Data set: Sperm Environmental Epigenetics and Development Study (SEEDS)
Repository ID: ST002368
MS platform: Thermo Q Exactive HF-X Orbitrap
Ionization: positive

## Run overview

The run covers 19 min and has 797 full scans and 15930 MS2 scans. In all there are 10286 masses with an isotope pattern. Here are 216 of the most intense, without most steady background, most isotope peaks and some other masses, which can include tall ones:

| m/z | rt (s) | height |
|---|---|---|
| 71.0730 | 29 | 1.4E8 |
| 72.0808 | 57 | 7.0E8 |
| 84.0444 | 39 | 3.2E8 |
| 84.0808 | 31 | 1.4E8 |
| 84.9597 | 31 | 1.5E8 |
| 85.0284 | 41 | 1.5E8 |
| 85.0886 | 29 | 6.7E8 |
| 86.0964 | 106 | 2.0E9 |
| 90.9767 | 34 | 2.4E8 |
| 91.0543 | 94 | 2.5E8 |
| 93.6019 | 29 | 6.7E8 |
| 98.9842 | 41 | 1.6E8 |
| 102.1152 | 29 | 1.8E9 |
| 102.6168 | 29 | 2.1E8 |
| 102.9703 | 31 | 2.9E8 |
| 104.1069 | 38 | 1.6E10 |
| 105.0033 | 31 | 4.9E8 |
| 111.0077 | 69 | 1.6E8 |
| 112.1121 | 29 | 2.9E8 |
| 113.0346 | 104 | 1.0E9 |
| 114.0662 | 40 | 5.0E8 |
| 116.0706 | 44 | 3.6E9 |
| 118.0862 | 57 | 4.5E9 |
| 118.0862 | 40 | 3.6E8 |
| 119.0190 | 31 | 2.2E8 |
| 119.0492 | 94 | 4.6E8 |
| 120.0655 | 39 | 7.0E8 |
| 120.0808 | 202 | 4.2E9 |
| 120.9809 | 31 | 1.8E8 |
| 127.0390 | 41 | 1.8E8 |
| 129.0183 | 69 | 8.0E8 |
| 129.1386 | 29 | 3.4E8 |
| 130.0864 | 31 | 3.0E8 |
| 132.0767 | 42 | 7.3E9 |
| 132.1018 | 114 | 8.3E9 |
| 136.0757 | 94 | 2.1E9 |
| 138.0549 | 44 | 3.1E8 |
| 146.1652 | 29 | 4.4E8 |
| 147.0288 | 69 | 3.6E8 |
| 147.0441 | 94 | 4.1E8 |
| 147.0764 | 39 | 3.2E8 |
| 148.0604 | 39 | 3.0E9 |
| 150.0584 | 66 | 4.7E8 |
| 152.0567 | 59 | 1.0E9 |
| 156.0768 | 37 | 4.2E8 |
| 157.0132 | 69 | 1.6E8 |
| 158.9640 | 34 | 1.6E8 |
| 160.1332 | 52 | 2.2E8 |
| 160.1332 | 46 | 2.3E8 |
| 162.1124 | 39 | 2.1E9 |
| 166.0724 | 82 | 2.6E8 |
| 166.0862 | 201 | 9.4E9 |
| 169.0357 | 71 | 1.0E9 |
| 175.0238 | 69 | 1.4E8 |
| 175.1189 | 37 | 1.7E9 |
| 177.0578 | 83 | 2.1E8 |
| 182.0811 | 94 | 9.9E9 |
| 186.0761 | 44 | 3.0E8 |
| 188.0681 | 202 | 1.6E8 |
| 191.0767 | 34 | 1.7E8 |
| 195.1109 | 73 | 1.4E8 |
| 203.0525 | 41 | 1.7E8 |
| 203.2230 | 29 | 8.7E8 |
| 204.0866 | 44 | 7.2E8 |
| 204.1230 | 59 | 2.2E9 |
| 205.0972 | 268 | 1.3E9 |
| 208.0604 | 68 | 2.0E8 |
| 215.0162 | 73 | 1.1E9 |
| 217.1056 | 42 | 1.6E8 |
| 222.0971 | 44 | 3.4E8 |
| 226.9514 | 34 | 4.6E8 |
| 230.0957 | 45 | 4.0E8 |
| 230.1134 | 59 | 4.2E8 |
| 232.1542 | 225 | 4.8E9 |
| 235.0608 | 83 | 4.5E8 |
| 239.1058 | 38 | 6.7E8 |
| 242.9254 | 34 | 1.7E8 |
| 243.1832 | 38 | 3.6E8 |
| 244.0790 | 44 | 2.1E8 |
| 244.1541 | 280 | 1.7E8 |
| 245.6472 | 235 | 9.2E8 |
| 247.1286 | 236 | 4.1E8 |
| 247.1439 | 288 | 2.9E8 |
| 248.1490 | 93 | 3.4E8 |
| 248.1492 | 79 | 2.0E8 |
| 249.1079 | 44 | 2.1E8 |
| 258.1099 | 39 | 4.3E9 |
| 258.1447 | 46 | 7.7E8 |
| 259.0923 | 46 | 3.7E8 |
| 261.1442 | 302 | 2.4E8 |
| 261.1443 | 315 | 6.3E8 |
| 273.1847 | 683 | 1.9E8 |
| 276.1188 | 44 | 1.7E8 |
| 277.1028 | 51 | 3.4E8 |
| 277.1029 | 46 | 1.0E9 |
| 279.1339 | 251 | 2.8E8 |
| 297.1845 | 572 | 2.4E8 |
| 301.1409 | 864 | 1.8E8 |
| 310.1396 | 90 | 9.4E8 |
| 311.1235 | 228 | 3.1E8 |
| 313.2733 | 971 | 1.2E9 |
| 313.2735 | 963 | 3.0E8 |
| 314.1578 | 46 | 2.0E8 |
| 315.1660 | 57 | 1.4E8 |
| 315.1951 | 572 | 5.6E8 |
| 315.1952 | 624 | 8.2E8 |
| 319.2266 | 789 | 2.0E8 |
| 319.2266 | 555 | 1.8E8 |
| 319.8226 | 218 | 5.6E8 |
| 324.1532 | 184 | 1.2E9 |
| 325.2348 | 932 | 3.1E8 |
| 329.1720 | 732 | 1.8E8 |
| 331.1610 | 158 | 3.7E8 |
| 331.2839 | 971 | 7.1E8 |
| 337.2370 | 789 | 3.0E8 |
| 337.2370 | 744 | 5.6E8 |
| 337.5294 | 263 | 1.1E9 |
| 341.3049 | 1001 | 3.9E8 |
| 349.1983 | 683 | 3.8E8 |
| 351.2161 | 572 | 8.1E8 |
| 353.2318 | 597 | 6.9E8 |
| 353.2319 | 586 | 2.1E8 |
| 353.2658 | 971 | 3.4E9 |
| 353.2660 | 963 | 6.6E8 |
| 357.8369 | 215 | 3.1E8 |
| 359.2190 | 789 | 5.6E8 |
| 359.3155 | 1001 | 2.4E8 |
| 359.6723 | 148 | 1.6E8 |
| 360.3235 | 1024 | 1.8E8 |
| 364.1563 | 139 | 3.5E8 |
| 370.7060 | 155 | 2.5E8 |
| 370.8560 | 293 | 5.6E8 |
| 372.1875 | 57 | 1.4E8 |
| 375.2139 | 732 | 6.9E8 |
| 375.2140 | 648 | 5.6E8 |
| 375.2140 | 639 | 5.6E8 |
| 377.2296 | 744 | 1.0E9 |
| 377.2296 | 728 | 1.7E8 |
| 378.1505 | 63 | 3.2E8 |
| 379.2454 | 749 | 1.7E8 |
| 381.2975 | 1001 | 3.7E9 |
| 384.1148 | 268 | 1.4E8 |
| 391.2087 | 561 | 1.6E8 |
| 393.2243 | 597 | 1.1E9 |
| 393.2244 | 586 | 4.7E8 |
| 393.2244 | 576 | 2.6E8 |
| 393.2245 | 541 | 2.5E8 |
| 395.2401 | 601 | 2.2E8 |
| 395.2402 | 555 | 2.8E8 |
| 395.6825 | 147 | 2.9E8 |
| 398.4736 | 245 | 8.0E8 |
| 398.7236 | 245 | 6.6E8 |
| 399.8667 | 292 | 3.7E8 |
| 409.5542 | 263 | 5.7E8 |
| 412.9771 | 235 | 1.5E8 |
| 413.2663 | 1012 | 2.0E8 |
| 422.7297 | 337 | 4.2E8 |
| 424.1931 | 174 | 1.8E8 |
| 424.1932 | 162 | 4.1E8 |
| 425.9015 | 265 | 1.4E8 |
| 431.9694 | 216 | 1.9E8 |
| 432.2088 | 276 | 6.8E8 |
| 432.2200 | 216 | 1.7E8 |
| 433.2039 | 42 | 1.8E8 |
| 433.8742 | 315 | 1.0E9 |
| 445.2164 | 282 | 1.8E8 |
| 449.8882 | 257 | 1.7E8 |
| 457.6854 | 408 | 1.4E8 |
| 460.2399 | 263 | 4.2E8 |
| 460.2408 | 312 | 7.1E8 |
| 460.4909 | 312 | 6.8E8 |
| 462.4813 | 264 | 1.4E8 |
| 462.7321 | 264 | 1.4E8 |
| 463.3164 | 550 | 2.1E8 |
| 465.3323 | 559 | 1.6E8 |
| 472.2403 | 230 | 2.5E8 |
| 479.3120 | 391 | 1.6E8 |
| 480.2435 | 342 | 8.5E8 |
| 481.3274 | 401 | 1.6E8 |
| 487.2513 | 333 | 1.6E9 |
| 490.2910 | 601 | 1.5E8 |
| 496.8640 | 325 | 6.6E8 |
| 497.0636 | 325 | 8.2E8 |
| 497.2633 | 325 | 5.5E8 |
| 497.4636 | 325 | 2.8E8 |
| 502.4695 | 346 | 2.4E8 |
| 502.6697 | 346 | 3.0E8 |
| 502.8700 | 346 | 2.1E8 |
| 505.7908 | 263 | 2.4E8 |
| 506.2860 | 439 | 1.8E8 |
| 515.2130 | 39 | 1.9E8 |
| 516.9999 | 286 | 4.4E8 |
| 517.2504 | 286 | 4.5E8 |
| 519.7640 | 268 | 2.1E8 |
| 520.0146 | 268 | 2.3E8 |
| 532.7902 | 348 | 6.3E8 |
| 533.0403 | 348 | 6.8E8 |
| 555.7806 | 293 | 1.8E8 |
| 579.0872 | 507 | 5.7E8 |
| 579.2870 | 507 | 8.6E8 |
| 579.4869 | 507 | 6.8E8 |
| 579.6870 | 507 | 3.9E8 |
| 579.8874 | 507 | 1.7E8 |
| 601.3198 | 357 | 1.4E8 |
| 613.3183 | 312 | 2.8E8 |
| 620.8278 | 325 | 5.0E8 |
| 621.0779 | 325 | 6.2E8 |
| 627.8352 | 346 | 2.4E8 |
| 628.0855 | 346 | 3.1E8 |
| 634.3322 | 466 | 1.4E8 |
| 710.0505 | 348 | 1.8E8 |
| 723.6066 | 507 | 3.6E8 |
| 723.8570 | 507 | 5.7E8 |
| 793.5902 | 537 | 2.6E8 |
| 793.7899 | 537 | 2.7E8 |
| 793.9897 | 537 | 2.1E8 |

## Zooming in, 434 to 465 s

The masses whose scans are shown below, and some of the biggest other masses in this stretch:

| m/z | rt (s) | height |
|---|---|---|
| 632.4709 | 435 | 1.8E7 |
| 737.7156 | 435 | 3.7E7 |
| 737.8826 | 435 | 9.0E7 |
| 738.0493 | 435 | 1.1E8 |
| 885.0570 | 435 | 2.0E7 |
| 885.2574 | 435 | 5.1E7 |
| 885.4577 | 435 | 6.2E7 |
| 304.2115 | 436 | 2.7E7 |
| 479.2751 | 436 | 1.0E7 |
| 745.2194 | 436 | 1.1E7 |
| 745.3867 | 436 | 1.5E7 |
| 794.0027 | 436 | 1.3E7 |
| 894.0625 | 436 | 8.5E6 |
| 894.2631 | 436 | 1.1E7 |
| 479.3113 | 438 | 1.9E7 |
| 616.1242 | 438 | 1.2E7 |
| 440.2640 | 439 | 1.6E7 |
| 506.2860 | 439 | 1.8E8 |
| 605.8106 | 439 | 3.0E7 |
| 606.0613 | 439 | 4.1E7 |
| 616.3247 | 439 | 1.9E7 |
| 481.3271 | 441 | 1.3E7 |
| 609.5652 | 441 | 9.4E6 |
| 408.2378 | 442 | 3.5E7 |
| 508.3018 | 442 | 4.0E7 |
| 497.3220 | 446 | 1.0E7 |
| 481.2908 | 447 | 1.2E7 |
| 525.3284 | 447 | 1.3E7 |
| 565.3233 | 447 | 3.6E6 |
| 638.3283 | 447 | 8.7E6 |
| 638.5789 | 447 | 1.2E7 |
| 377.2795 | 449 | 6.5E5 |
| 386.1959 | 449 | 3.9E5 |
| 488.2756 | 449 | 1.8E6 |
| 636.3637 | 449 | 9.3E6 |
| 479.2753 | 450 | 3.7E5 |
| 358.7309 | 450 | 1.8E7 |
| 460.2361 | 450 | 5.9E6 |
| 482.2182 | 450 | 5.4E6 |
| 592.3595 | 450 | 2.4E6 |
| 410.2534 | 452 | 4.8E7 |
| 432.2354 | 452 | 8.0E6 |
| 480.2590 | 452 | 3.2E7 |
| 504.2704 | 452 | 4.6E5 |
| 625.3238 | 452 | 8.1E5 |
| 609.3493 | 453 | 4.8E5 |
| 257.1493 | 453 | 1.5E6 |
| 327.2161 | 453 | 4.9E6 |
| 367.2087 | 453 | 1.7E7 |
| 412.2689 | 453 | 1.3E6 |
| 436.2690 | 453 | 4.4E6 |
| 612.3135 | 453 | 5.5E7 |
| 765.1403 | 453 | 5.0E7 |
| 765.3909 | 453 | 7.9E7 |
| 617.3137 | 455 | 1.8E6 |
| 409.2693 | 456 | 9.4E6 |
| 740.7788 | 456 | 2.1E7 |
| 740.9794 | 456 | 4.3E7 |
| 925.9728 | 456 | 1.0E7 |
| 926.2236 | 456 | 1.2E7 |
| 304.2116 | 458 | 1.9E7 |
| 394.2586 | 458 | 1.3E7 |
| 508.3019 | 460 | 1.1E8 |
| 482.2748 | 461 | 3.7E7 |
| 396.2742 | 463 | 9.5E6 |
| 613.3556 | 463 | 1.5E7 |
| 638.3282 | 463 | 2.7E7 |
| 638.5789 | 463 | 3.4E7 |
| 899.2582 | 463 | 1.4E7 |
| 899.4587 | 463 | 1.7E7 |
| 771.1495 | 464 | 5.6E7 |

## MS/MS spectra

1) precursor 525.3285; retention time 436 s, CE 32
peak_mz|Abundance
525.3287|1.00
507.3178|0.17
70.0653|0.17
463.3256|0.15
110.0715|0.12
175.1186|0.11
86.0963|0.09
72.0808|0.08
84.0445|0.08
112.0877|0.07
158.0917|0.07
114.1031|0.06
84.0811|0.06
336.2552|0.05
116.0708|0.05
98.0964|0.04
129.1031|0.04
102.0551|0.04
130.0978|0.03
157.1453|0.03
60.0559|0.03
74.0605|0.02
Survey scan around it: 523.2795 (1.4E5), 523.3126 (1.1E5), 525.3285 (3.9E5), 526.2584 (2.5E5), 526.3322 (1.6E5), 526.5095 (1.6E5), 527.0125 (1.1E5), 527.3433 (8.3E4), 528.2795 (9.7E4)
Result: Best ion formula, uncertain: C26H45N4O7+. Confidence 0.79.
Assigned peaks: 525.3287 = precursor; 507.3178 = C26H43N4O6+; 336.2552 = C23H32N2+•; 175.1186 = C6H15N4O2+; 158.0917 = C6H12N3O2+; 157.1453 = C7H17N4+; 130.0978 = C5H12N3O+; 129.1031 = C6H13N2O+; 116.0708 = C5H10NO2+; 114.1031 = C5H12N3+; 112.0877 = C5H10N3+; 110.0715 = C5H8N3+; 102.0551 = C4H8NO2+; 98.0964 = C6H12N+; 86.0963 = C5H12N+; 84.0811 = C5H10N+; 84.0445 = C4H6NO+; 74.0605 = C3H8NO+; 72.0808 = C4H10N+; 70.0653 = C4H8N+

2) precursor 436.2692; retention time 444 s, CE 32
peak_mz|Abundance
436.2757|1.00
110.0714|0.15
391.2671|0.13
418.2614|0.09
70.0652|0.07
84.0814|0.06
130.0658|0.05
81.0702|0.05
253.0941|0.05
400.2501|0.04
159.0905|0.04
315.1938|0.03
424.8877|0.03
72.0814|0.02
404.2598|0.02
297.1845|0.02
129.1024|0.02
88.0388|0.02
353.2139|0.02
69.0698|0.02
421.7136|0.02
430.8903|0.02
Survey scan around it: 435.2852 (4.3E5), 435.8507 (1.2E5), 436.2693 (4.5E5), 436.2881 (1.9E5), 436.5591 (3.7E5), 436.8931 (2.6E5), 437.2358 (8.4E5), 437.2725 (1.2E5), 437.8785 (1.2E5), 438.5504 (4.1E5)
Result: By mass alone: 130.0658 C9H8N+, 129.1024 C6H13N2O+, 110.0714 C5H8N3+, 88.0388 C3H6NO2+, 84.0814 C5H10N+, 81.0702 C6H9+, 72.0814 C4H10N+, 70.0652 C4H8N+, 69.0698 C5H9+. Formula: undetermined. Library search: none. The spectrum may be mixed.

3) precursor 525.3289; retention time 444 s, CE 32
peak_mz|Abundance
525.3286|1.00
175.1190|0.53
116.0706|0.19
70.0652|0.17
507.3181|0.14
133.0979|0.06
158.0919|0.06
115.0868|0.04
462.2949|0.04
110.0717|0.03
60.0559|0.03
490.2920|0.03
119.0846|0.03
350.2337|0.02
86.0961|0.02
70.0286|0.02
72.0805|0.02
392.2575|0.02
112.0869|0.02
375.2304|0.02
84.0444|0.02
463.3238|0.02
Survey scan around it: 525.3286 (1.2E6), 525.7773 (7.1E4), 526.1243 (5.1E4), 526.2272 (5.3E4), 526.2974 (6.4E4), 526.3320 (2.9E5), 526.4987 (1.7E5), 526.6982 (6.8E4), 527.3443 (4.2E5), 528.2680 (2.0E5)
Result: Best ion formula, uncertain: C26H45N4O7+. Confidence 0.79.
Assigned peaks: 525.3286 = precursor; 507.3181 = C26H43N4O6+; 490.2920 = C26H40N3O6+; 462.2949 = C25H40N3O5+; 350.2337 = C20H32NO4+; 175.1190 = C6H15N4O2+; 158.0919 = C6H12N3O2+; 133.0979 = C5H13N2O2+; 116.0706 = C5H10NO2+; 115.0868 = C5H11N2O+; 110.0717 = C5H8N3+; 86.0961 = C5H12N+; 72.0805 = C4H10N+; 70.0652 = C4H8N+; 70.0286 = C3H4NO+

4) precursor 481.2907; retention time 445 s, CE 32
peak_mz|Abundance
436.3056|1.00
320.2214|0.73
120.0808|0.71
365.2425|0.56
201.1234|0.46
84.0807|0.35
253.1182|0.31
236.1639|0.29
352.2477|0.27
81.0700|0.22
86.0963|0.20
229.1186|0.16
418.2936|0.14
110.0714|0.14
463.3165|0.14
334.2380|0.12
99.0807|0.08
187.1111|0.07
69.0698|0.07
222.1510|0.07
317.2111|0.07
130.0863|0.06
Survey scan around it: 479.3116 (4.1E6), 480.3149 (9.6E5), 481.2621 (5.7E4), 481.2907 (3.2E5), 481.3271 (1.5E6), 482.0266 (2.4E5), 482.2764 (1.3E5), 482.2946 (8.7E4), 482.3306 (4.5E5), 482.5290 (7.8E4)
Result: Best ion formula, uncertain: C25H41N2O7+. This scan alone may not settle the call. Confidence 0.88. The spectrum may be mixed.
Assigned peaks: 365.2425 = C20H33N2O4+; 352.2477 = C20H34NO4+; 334.2380 = C20H32NO3+; 320.2214 = C19H30NO3+; 317.2111 = C20H29O3+; 253.1182 = C12H17N2O4+; 236.1639 = C14H22NO2+; 229.1186 = C10H17N2O4+; 201.1234 = C9H17N2O3+; 187.1111 = C13H15O+; 130.0863 = C6H12NO2+; 120.0808 = C8H10N+; 99.0807 = C6H11O+; 86.0963 = C5H12N+; 84.0807 = C5H10N+; 81.0700 = C6H9+; 69.0698 = C5H9+

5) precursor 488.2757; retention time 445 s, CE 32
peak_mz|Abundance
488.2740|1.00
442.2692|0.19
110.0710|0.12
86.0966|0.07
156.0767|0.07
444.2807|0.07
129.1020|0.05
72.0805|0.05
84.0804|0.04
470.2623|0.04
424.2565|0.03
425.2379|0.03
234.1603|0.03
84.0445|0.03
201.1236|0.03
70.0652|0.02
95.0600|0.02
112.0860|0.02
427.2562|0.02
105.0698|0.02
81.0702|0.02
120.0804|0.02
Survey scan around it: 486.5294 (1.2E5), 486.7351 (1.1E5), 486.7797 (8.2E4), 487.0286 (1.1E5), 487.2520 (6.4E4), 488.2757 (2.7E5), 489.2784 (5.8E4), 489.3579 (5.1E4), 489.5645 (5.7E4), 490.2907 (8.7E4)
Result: Best ion formula, uncertain: C26H38N3O6+. Confidence 0.57.
Assigned peaks: 488.2740 = precursor; 442.2692 = C25H36N3O4+; 424.2565 = C22H36N2O6+•; 234.1603 = C13H20N3O+; 201.1236 = C9H17N2O3+; 156.0767 = C6H10N3O2+; 129.1020 = C6H13N2O+; 120.0804 = C8H10N+; 110.0710 = C5H8N3+; 105.0698 = C8H9+; 95.0600 = C5H7N2+; 86.0966 = C5H12N+; 84.0804 = C5H10N+; 84.0445 = C4H6NO+; 81.0702 = C6H9+; 72.0805 = C4H10N+; 70.0652 = C4H8N+

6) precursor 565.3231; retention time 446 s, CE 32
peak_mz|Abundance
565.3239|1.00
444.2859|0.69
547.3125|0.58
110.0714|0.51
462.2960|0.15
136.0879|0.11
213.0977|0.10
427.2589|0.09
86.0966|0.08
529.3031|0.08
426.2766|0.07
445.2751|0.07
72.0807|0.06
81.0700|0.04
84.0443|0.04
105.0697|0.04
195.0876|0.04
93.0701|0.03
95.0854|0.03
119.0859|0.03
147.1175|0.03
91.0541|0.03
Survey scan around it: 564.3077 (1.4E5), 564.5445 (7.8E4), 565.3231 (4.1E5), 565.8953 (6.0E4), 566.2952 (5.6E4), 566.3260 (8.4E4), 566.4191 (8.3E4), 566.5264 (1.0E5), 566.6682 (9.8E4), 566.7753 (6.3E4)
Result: Best ion formula, uncertain: C28H45N4O8+. Confidence 0.63.
Assigned peaks: 565.3239 = precursor; 547.3125 = C28H43N4O7+; 529.3031 = C28H41N4O6+; 462.2960 = C25H40N3O5+; 444.2859 = C25H38N3O4+; 427.2589 = C25H35N2O4+; 195.0876 = C8H11N4O2+; 147.1175 = C11H15+; 136.0879 = C7H10N3+; 119.0859 = C9H11+; 110.0714 = C5H8N3+; 105.0697 = C8H9+; 95.0854 = C7H11+; 93.0701 = C7H9+; 91.0541 = C7H7+; 86.0966 = C5H12N+; 84.0443 = C4H6NO+; 81.0700 = C6H9+; 72.0807 = C4H10N+

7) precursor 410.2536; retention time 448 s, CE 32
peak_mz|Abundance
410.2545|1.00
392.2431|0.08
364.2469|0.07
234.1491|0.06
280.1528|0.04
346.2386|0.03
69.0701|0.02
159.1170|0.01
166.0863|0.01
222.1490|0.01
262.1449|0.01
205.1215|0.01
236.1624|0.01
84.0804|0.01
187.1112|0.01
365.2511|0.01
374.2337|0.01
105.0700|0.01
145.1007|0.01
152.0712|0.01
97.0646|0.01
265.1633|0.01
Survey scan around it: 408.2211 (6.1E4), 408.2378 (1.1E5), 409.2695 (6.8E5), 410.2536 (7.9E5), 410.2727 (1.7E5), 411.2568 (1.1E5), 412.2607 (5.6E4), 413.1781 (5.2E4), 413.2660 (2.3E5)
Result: Likely formula C22H35NO6 ([M+H]+, ion C22H36NO6+). Confidence 0.85.
Assigned peaks: 410.2545 = precursor; 392.2431 = C22H34NO5+; 374.2337 = C22H32NO4+; 346.2386 = C21H32NO3+; 262.1449 = C15H20NO3+; 234.1491 = C14H20NO2+; 222.1490 = C13H20NO2+; 205.1215 = C13H17O2+; 187.1112 = C13H15O+; 166.0863 = C9H12NO2+; 159.1170 = C12H15+; 152.0712 = C8H10NO2+; 145.1007 = C11H13+; 105.0700 = C8H9+; 97.0646 = C6H9O+; 84.0804 = C5H10N+; 69.0701 = C5H9+

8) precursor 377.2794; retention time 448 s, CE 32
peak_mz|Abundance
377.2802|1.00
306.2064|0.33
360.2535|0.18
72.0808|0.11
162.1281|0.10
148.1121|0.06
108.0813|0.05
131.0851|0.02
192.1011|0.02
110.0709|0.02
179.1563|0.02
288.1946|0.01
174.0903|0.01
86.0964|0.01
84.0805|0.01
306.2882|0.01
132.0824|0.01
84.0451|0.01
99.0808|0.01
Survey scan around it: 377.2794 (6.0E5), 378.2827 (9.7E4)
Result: The ion is C22H37N2O3+. Confidence 0.91.
Assigned peaks: 377.2802 = precursor; 360.2535 = C22H34NO3+; 306.2064 = C18H28NO3+; 192.1011 = C11H14NO2+; 162.1281 = C11H16N+; 148.1121 = C10H14N+; 131.0851 = C10H11+; 108.0813 = C7H10N+; 72.0808 = C4H10N+

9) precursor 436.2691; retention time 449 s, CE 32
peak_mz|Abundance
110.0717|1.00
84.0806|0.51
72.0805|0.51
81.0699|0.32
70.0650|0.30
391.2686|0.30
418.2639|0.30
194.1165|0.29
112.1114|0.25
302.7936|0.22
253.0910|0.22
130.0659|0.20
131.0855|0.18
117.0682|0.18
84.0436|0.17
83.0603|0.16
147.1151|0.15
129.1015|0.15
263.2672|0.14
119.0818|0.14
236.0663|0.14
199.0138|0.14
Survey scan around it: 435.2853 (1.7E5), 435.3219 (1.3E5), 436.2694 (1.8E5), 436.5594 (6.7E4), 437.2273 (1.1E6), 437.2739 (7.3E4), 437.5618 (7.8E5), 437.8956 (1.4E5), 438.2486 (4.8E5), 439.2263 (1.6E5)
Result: By mass alone: 131.0855 C10H11+, 119.0818 C4H11N2O2+, 110.0717 C5H8N3+, 84.0806 C5H10N+, 83.0603 C4H7N2+, 81.0699 C6H9+, 72.0805 C4H10N+, 70.0650 C4H8N+. Formula: undetermined. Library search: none.

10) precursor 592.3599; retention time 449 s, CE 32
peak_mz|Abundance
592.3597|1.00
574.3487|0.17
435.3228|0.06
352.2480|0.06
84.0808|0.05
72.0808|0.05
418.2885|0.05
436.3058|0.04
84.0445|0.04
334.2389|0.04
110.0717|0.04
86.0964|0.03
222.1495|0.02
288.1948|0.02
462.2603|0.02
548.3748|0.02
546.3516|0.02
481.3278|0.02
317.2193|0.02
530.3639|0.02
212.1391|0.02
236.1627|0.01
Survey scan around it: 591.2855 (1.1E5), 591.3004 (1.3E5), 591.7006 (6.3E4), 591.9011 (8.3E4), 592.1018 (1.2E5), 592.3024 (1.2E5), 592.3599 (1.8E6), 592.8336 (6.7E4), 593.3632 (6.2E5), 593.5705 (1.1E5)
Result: Neutral losses: H2O to 574.3487. Candidate ion formulas, none certain: C31H50N3O8+, score 0.82. Top candidate: [M+H]+ of C31H49N3O8. If C31H50N3O8+: fragments: 574.3487 C31H48N3O7+, 481.3278 C26H45N2O6+, 462.2603 C24H36N3O6+, 436.3058 C25H42NO5+, 435.3228 C25H43N2O4+, 352.2480 C20H34NO4+, 334.2389 C20H32NO3+, 222.1495 C13H20NO2+, 212.1391 C10H18N3O2+, 110.0717 C5H8N3+, 86.0964 C5H12N+, 84.0808 C5H10N+, 84.0445 C4H6NO+, 72.0808 C4H10N+. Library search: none.

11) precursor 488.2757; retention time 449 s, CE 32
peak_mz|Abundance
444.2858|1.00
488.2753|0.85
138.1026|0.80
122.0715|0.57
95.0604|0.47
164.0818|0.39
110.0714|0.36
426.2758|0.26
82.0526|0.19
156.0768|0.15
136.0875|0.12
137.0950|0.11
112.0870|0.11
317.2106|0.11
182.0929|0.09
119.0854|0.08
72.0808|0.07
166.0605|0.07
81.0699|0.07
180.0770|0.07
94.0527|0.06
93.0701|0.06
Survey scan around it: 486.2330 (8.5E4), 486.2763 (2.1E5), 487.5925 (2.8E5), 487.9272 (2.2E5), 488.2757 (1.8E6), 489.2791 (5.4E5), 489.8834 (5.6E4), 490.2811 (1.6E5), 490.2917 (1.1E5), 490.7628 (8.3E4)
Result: Best ion formula, uncertain: C26H38N3O6+. This ion alone may not settle the call. Confidence 0.89.
Assigned peaks: 488.2753 = precursor; 444.2858 = C25H38N3O4+; 426.2758 = C25H36N3O3+; 317.2106 = C20H29O3+; 182.0929 = C8H12N3O2+; 180.0770 = C8H10N3O2+; 166.0605 = C7H8N3O2+; 164.0818 = C8H10N3O+; 156.0768 = C6H10N3O2+; 138.1026 = C7H12N3+; 137.0950 = C7H11N3+•; 136.0875 = C7H10N3+; 122.0715 = C6H8N3+; 119.0854 = C9H11+; 112.0870 = C5H10N3+; 110.0714 = C5H8N3+; 95.0604 = C5H7N2+; 93.0701 = C7H9+; 81.0699 = C6H9+; 72.0808 = C4H10N+

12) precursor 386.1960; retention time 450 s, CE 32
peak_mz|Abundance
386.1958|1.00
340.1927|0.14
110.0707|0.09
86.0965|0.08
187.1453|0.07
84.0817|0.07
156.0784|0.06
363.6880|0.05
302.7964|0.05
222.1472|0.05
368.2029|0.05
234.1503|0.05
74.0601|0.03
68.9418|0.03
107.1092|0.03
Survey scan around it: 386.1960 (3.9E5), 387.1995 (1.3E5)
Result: Best ion formula, uncertain: C22H28NO5+.

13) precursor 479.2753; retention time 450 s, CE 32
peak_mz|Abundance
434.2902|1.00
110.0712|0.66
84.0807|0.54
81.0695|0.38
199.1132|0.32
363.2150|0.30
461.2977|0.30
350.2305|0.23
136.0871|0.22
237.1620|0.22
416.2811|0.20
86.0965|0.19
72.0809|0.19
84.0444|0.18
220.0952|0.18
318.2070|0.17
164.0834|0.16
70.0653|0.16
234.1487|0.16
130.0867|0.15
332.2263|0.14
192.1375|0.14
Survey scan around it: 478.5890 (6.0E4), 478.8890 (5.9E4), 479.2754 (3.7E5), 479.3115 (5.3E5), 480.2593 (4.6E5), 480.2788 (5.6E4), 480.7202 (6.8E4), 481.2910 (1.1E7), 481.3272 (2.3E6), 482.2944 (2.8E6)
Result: Best ion formula, uncertain: C25H39N2O7+. This scan alone may not settle the call. The spectrum may be mixed.

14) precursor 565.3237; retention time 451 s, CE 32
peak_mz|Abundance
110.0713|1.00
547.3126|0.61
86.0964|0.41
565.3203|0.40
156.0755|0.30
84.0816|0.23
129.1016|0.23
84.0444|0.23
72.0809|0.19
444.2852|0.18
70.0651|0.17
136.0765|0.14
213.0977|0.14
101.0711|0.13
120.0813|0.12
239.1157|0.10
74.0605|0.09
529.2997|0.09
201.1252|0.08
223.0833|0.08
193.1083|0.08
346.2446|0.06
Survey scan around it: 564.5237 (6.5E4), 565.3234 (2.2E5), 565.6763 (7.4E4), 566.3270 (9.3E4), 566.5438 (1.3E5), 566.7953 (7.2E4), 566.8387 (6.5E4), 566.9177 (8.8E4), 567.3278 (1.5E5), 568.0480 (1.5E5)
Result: Neutral losses: H2O to 547.3126. By mass alone: 120.0813 C8H10N+, 110.0713 C5H8N3+, 101.0711 C4H9N2O+, 86.0964 C5H12N+, 84.0444 C4H6NO+, 74.0605 C3H8NO+, 72.0809 C4H10N+, 70.0651 C4H8N+. Formula: undetermined. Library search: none.

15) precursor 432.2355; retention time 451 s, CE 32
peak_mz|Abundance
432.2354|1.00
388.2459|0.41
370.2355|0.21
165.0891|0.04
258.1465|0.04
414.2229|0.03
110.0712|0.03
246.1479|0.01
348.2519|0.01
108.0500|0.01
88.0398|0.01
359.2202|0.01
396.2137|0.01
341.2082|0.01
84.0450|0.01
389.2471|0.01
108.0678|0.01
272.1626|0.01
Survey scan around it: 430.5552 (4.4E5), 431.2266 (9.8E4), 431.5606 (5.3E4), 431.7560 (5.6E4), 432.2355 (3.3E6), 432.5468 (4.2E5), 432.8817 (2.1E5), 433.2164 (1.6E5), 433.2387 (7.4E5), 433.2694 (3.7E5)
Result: Appears at about the same time as scan 7, and the two masses fit one molecule, C22H35NO6, as [M+H]+ there and [M+Na]+ here. So this ion is probably C22H35NNaO6+.
Assigned peaks: 432.2354 = precursor; 388.2459 = C21H35NNaO4+; 370.2355 = C21H33NNaO3+; 258.1465 = C14H21NNaO2+; 165.0891 = C8H14NaO2+

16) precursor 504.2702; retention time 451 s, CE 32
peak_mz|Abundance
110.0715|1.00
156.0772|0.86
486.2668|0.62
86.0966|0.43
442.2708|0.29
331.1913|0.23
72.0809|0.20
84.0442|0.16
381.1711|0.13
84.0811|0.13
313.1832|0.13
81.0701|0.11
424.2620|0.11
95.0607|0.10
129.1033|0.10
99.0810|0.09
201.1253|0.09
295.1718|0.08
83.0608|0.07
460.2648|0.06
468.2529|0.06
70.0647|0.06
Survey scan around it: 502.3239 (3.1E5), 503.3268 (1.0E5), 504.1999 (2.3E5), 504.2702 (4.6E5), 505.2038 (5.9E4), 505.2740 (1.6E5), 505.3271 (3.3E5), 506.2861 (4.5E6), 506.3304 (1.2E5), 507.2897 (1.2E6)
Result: Best ion formula, uncertain: C26H38N3O7+. Confidence 0.57.
Assigned peaks: 442.2708 = C25H36N3O4+; 381.1711 = C23H25O5+; 331.1913 = C20H27O4+; 313.1832 = C23H23N+•; 156.0772 = C6H10N3O2+; 129.1033 = C6H13N2O+; 110.0715 = C5H8N3+; 99.0810 = C6H11O+; 95.0607 = C5H7N2+; 86.0966 = C5H12N+; 84.0811 = C5H10N+; 84.0442 = C4H6NO+; 83.0608 = C4H7N2+; 81.0701 = C6H9+; 72.0809 = C4H10N+; 70.0647 = C4H8N+

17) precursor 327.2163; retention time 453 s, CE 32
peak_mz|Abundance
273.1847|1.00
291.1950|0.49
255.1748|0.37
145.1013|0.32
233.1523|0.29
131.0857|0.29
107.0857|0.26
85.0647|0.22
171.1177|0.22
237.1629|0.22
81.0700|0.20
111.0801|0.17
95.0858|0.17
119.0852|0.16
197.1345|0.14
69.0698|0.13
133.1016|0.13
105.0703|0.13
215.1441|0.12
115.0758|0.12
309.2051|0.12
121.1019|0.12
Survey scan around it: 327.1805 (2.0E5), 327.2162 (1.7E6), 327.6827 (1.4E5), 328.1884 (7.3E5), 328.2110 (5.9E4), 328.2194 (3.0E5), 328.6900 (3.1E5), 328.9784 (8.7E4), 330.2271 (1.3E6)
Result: Likely formula C18H30O5 ([M+H]+, ion C18H31O5+). Confidence 0.92.
Assigned peaks: 309.2051 = C18H29O4+; 291.1950 = C18H27O3+; 273.1847 = C18H25O2+; 255.1748 = C18H23O+; 215.1441 = C15H19O+; 171.1177 = C13H15+; 145.1013 = C11H13+; 133.1016 = C10H13+; 131.0857 = C10H11+; 121.1019 = C9H13+; 119.0852 = C9H11+; 115.0758 = C6H11O2+; 111.0801 = C7H11O+; 107.0857 = C8H11+; 105.0703 = C8H9+; 95.0858 = C7H11+; 85.0647 = C5H9O+; 81.0700 = C6H9+; 69.0698 = C5H9+

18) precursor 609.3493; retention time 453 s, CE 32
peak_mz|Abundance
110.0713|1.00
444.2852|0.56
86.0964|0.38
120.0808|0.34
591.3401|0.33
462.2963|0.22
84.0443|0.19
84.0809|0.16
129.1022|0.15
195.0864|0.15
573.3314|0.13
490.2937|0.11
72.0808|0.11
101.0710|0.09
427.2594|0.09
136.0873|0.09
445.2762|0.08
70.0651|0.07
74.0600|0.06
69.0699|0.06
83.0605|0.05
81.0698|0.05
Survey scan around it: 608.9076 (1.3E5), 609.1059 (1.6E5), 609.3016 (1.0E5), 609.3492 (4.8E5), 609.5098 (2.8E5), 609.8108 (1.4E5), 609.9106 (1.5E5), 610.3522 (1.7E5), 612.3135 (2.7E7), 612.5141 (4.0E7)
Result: Neutral losses: H2O to 591.3401. Candidate ion formulas, none certain: C30H49N4O9+, score 0.79. Top candidate: [M+H]+ of C30H48N4O9. If C30H49N4O9+: peaks explained: 591.3401 C30H47N4O8+, 462.2963 C25H40N3O5+, 444.2852 C25H38N3O4+, 427.2594 C25H35N2O4+, 195.0864 C7H15O6+, 136.0873 C7H10N3+, 129.1022 C6H13N2O+, 120.0808 C8H10N+, 110.0713 C5H8N3+, 101.0710 C4H9N2O+, 86.0964 C5H12N+, 84.0809 C5H10N+, 84.0443 C4H6NO+, 83.0605 C4H7N2+, 81.0698 C6H9+, 74.0600 C3H8NO+, 72.0808 C4H10N+, 70.0651 C4H8N+, 69.0699 C5H9+. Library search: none. The spectrum may be mixed.

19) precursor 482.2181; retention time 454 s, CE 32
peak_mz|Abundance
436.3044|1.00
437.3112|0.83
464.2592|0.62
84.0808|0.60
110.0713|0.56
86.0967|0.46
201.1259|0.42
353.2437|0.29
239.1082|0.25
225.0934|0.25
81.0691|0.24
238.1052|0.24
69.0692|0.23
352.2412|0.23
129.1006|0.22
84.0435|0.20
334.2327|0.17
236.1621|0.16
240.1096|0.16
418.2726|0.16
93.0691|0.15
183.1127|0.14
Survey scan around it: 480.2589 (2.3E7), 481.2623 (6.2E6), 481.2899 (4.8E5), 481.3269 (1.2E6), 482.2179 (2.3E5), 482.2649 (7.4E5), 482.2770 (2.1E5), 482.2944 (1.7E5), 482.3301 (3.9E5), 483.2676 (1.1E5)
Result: By mass alone: 110.0713 C5H8N3+, 86.0967 C5H12N+, 84.0808 C5H10N+. Formula: undetermined. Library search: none. The spectrum may be mixed.

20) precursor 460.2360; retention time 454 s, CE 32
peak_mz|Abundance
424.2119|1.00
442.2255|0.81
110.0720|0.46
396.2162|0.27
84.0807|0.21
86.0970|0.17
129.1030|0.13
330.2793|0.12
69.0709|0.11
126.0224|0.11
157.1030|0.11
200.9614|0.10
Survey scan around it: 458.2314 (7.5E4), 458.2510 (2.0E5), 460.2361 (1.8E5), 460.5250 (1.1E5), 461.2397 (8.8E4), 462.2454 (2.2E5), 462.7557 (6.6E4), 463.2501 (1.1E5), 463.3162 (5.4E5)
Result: Neutral losses: H2O to 442.2255. By mass alone: 86.0970 C5H12N+, 84.0807 C5H10N+. Formula: undetermined. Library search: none.

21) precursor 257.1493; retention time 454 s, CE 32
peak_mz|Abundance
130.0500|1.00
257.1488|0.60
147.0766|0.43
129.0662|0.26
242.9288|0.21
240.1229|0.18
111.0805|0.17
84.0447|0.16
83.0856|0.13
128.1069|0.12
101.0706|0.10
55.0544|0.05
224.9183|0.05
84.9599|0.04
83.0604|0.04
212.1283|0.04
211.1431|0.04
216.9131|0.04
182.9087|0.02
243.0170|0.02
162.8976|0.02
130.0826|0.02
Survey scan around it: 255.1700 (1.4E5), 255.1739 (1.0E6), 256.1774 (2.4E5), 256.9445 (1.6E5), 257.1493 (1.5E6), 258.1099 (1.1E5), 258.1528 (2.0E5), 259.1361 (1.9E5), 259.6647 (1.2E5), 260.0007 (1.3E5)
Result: Best ion formula, uncertain: C12H21N2O4+. Confidence 0.61.
Assigned peaks: 257.1488 = precursor; 240.1229 = C12H18NO4+; 147.0766 = C5H11N2O3+; 130.0500 = C5H8NO3+; 129.0662 = C5H9N2O2+; 128.1069 = C7H14NO+; 111.0805 = C7H11O+; 101.0706 = C4H9N2O+; 84.0447 = C4H6NO+; 83.0856 = C6H11+; 83.0604 = C4H7N2+; 55.0544 = C4H7+

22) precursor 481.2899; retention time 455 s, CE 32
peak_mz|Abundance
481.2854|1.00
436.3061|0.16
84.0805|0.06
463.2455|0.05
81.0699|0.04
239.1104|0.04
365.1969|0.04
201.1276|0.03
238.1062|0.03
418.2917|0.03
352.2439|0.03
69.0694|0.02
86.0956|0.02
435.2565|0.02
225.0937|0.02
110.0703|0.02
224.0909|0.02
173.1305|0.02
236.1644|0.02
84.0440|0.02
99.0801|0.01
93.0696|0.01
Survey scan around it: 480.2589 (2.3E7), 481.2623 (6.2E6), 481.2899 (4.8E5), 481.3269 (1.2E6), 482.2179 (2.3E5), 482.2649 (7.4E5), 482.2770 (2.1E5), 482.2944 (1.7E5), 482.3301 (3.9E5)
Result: By mass alone: 99.0801 C6H11O+, 93.0696 C7H9+, 84.0805 C5H10N+, 84.0440 C4H6NO+, 81.0699 C6H9+, 69.0694 C5H9+. Formula: undetermined. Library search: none. The spectrum may be mixed.

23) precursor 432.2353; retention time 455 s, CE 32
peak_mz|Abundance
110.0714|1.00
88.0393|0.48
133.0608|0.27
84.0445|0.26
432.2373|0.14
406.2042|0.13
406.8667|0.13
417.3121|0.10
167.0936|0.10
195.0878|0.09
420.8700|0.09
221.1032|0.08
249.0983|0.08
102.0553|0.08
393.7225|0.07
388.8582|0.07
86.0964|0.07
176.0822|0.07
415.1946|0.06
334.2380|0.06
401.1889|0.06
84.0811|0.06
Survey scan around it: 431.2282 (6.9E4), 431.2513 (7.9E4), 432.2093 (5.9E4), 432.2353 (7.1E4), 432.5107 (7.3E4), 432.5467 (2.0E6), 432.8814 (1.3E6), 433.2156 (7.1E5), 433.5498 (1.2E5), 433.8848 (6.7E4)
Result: Elutes with scan 7, and the two masses fit one molecule, C22H35NO6, as [M+H]+ there and [M+Na]+ here. That would make the ion C22H35NNaO6+.

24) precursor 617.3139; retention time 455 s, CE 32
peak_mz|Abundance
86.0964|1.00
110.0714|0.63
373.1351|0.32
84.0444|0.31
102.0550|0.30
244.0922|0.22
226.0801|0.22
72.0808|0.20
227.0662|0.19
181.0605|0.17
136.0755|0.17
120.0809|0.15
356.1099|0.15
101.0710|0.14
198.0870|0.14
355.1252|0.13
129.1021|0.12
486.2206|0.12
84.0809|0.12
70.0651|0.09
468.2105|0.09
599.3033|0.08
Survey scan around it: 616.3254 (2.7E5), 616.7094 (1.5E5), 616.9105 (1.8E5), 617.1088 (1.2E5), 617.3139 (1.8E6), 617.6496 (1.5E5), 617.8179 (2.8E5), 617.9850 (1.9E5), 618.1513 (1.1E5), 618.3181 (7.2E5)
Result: Likely formula C26H44N6O11 ([M+H]+, ion C26H45N6O11+). Confidence 0.98.
Assigned peaks: 599.3033 = C26H43N6O10+; 486.2206 = C20H32N5O9+; 373.1351 = C14H21N4O8+; 356.1099 = C14H18N3O8+; 355.1252 = C14H19N4O7+; 244.0922 = C9H14N3O5+; 227.0662 = C9H11N2O5+; 198.0870 = C8H12N3O3+; 181.0605 = C8H9N2O3+; 136.0755 = C8H10NO+; 129.1021 = C6H13N2O+; 120.0809 = C8H10N+; 110.0714 = C5H8N3+; 102.0550 = C4H8NO2+; 101.0710 = C4H9N2O+; 86.0964 = C5H12N+; 84.0809 = C5H10N+; 84.0444 = C4H6NO+; 72.0808 = C4H10N+; 70.0651 = C4H8N+

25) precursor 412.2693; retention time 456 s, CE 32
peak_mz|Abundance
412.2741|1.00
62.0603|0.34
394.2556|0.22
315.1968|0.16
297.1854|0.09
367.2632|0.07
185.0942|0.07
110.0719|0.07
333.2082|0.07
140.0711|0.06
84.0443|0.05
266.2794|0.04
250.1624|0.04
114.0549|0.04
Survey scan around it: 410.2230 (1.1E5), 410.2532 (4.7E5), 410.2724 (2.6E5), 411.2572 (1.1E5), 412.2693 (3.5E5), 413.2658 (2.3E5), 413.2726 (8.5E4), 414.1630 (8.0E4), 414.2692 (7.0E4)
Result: By mass alone: 140.0711 C7H10NO2+, 114.0549 C5H8NO2+, 84.0443 C4H6NO+, 62.0603 C2H8NO+. Formula: undetermined. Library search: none.

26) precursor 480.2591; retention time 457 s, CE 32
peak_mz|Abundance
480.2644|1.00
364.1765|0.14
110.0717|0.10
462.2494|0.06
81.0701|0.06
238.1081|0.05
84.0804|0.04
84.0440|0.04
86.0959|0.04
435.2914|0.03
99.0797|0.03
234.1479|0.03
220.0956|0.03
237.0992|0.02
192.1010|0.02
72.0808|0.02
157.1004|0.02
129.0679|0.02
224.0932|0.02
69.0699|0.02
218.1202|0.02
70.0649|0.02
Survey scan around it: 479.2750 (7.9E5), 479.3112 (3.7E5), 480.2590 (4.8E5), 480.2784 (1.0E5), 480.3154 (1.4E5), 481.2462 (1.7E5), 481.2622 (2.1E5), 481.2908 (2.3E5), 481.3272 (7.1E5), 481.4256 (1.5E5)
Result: Neutral losses: H2O to 462.2494. By mass alone: 110.0717 C5H8N3+, 86.0959 C5H12N+, 84.0804 C5H10N+, 84.0440 C4H6NO+, 81.0701 C6H9+, 72.0808 C4H10N+, 70.0649 C4H8N+, 69.0699 C5H9+. Formula: undetermined. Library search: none.

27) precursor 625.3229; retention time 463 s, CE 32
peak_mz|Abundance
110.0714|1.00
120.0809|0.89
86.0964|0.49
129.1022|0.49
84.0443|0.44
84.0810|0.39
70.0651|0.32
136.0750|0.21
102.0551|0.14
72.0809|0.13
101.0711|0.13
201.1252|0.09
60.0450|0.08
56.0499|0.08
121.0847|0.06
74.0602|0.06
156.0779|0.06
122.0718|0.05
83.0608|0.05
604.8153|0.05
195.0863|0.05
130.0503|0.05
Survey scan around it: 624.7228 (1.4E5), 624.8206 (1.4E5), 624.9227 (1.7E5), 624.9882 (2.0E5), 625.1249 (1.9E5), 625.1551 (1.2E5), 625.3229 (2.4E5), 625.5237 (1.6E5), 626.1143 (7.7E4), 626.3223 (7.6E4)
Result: By mass alone: 130.0503 C5H8NO3+, 129.1022 C6H13N2O+, 120.0809 C8H10N+, 110.0714 C5H8N3+, 102.0551 C4H8NO2+, 101.0711 C4H9N2O+, 86.0964 C5H12N+, 84.0810 C5H10N+, 84.0443 C4H6NO+, 83.0608 C4H7N2+, 74.0602 C3H8NO+, 72.0809 C4H10N+, 70.0651 C4H8N+, 60.0450 C2H6NO+, 56.0499 C3H6N+. Candidate ion formulas, none certain: C33H45N4O8+, score 0.15. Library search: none. The spectrum may be mixed.

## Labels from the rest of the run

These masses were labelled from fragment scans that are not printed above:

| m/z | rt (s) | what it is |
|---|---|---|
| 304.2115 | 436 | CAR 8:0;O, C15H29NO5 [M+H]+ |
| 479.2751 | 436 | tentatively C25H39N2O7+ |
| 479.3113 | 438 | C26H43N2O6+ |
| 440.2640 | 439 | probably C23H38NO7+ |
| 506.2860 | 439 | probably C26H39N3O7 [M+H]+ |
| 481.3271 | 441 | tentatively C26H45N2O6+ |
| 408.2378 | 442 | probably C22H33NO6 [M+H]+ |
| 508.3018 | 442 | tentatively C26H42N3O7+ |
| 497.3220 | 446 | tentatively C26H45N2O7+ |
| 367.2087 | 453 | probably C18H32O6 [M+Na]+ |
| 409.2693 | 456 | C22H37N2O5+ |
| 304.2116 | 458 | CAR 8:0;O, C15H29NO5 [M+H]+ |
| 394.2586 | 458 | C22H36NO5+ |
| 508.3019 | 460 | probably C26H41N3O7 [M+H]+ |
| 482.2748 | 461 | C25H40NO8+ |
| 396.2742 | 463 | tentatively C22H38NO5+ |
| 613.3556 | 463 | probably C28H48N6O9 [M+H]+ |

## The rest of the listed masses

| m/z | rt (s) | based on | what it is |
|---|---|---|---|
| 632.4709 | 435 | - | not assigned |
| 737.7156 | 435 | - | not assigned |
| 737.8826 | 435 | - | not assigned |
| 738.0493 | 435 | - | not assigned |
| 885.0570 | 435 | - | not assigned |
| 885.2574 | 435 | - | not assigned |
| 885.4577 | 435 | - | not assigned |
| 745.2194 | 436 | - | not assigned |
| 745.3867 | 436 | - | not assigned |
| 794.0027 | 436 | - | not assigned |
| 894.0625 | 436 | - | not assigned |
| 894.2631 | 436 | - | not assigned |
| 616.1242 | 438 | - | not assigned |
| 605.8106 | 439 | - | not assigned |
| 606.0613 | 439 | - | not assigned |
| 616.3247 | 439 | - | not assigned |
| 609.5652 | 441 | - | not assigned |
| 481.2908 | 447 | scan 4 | tentatively C25H41N2O7+ (the spectrum may be mixed) |
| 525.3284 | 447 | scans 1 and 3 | tentatively C26H45N4O7+ |
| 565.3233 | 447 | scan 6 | tentatively C28H45N4O8+ |
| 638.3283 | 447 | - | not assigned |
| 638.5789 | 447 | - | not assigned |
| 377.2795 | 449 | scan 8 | C22H37N2O3+ |
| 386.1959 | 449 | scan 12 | tentatively C22H28NO5+ |
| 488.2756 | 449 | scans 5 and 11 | tentatively C26H38N3O6+ |
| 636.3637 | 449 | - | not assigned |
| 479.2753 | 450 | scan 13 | tentatively C25H39N2O7+ (the spectrum may be mixed) |
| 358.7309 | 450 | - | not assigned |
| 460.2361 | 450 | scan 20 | not assigned |
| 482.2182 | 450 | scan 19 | not assigned |
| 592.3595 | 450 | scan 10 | not assigned |
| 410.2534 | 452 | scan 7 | probably C22H35NO6 [M+H]+ |
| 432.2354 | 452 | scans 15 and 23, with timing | probably [M+Na]+ of the molecule that gives 410.2534 (C22H35NO6) |
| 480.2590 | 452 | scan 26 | not assigned |
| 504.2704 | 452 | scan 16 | tentatively C26H38N3O7+ |
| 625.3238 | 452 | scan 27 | not assigned |
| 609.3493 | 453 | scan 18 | not assigned |
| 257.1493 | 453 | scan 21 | tentatively C12H21N2O4+ |
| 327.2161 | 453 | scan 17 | probably C18H30O5 [M+H]+ |
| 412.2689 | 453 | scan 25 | not assigned |
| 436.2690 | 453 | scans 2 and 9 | not assigned |
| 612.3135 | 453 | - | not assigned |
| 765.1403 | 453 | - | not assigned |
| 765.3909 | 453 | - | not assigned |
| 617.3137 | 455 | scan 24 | probably C26H44N6O11 [M+H]+ |
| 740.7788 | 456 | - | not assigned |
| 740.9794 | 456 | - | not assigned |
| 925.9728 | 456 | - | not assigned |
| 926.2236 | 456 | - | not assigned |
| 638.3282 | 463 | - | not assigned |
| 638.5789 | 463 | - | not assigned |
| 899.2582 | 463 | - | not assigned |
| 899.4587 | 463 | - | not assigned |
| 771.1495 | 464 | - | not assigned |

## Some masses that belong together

- At 452 s, 2 masses probably come from one molecule, C22H35NO6: 410.2534 [M+H]+ and 432.2354 [M+Na]+.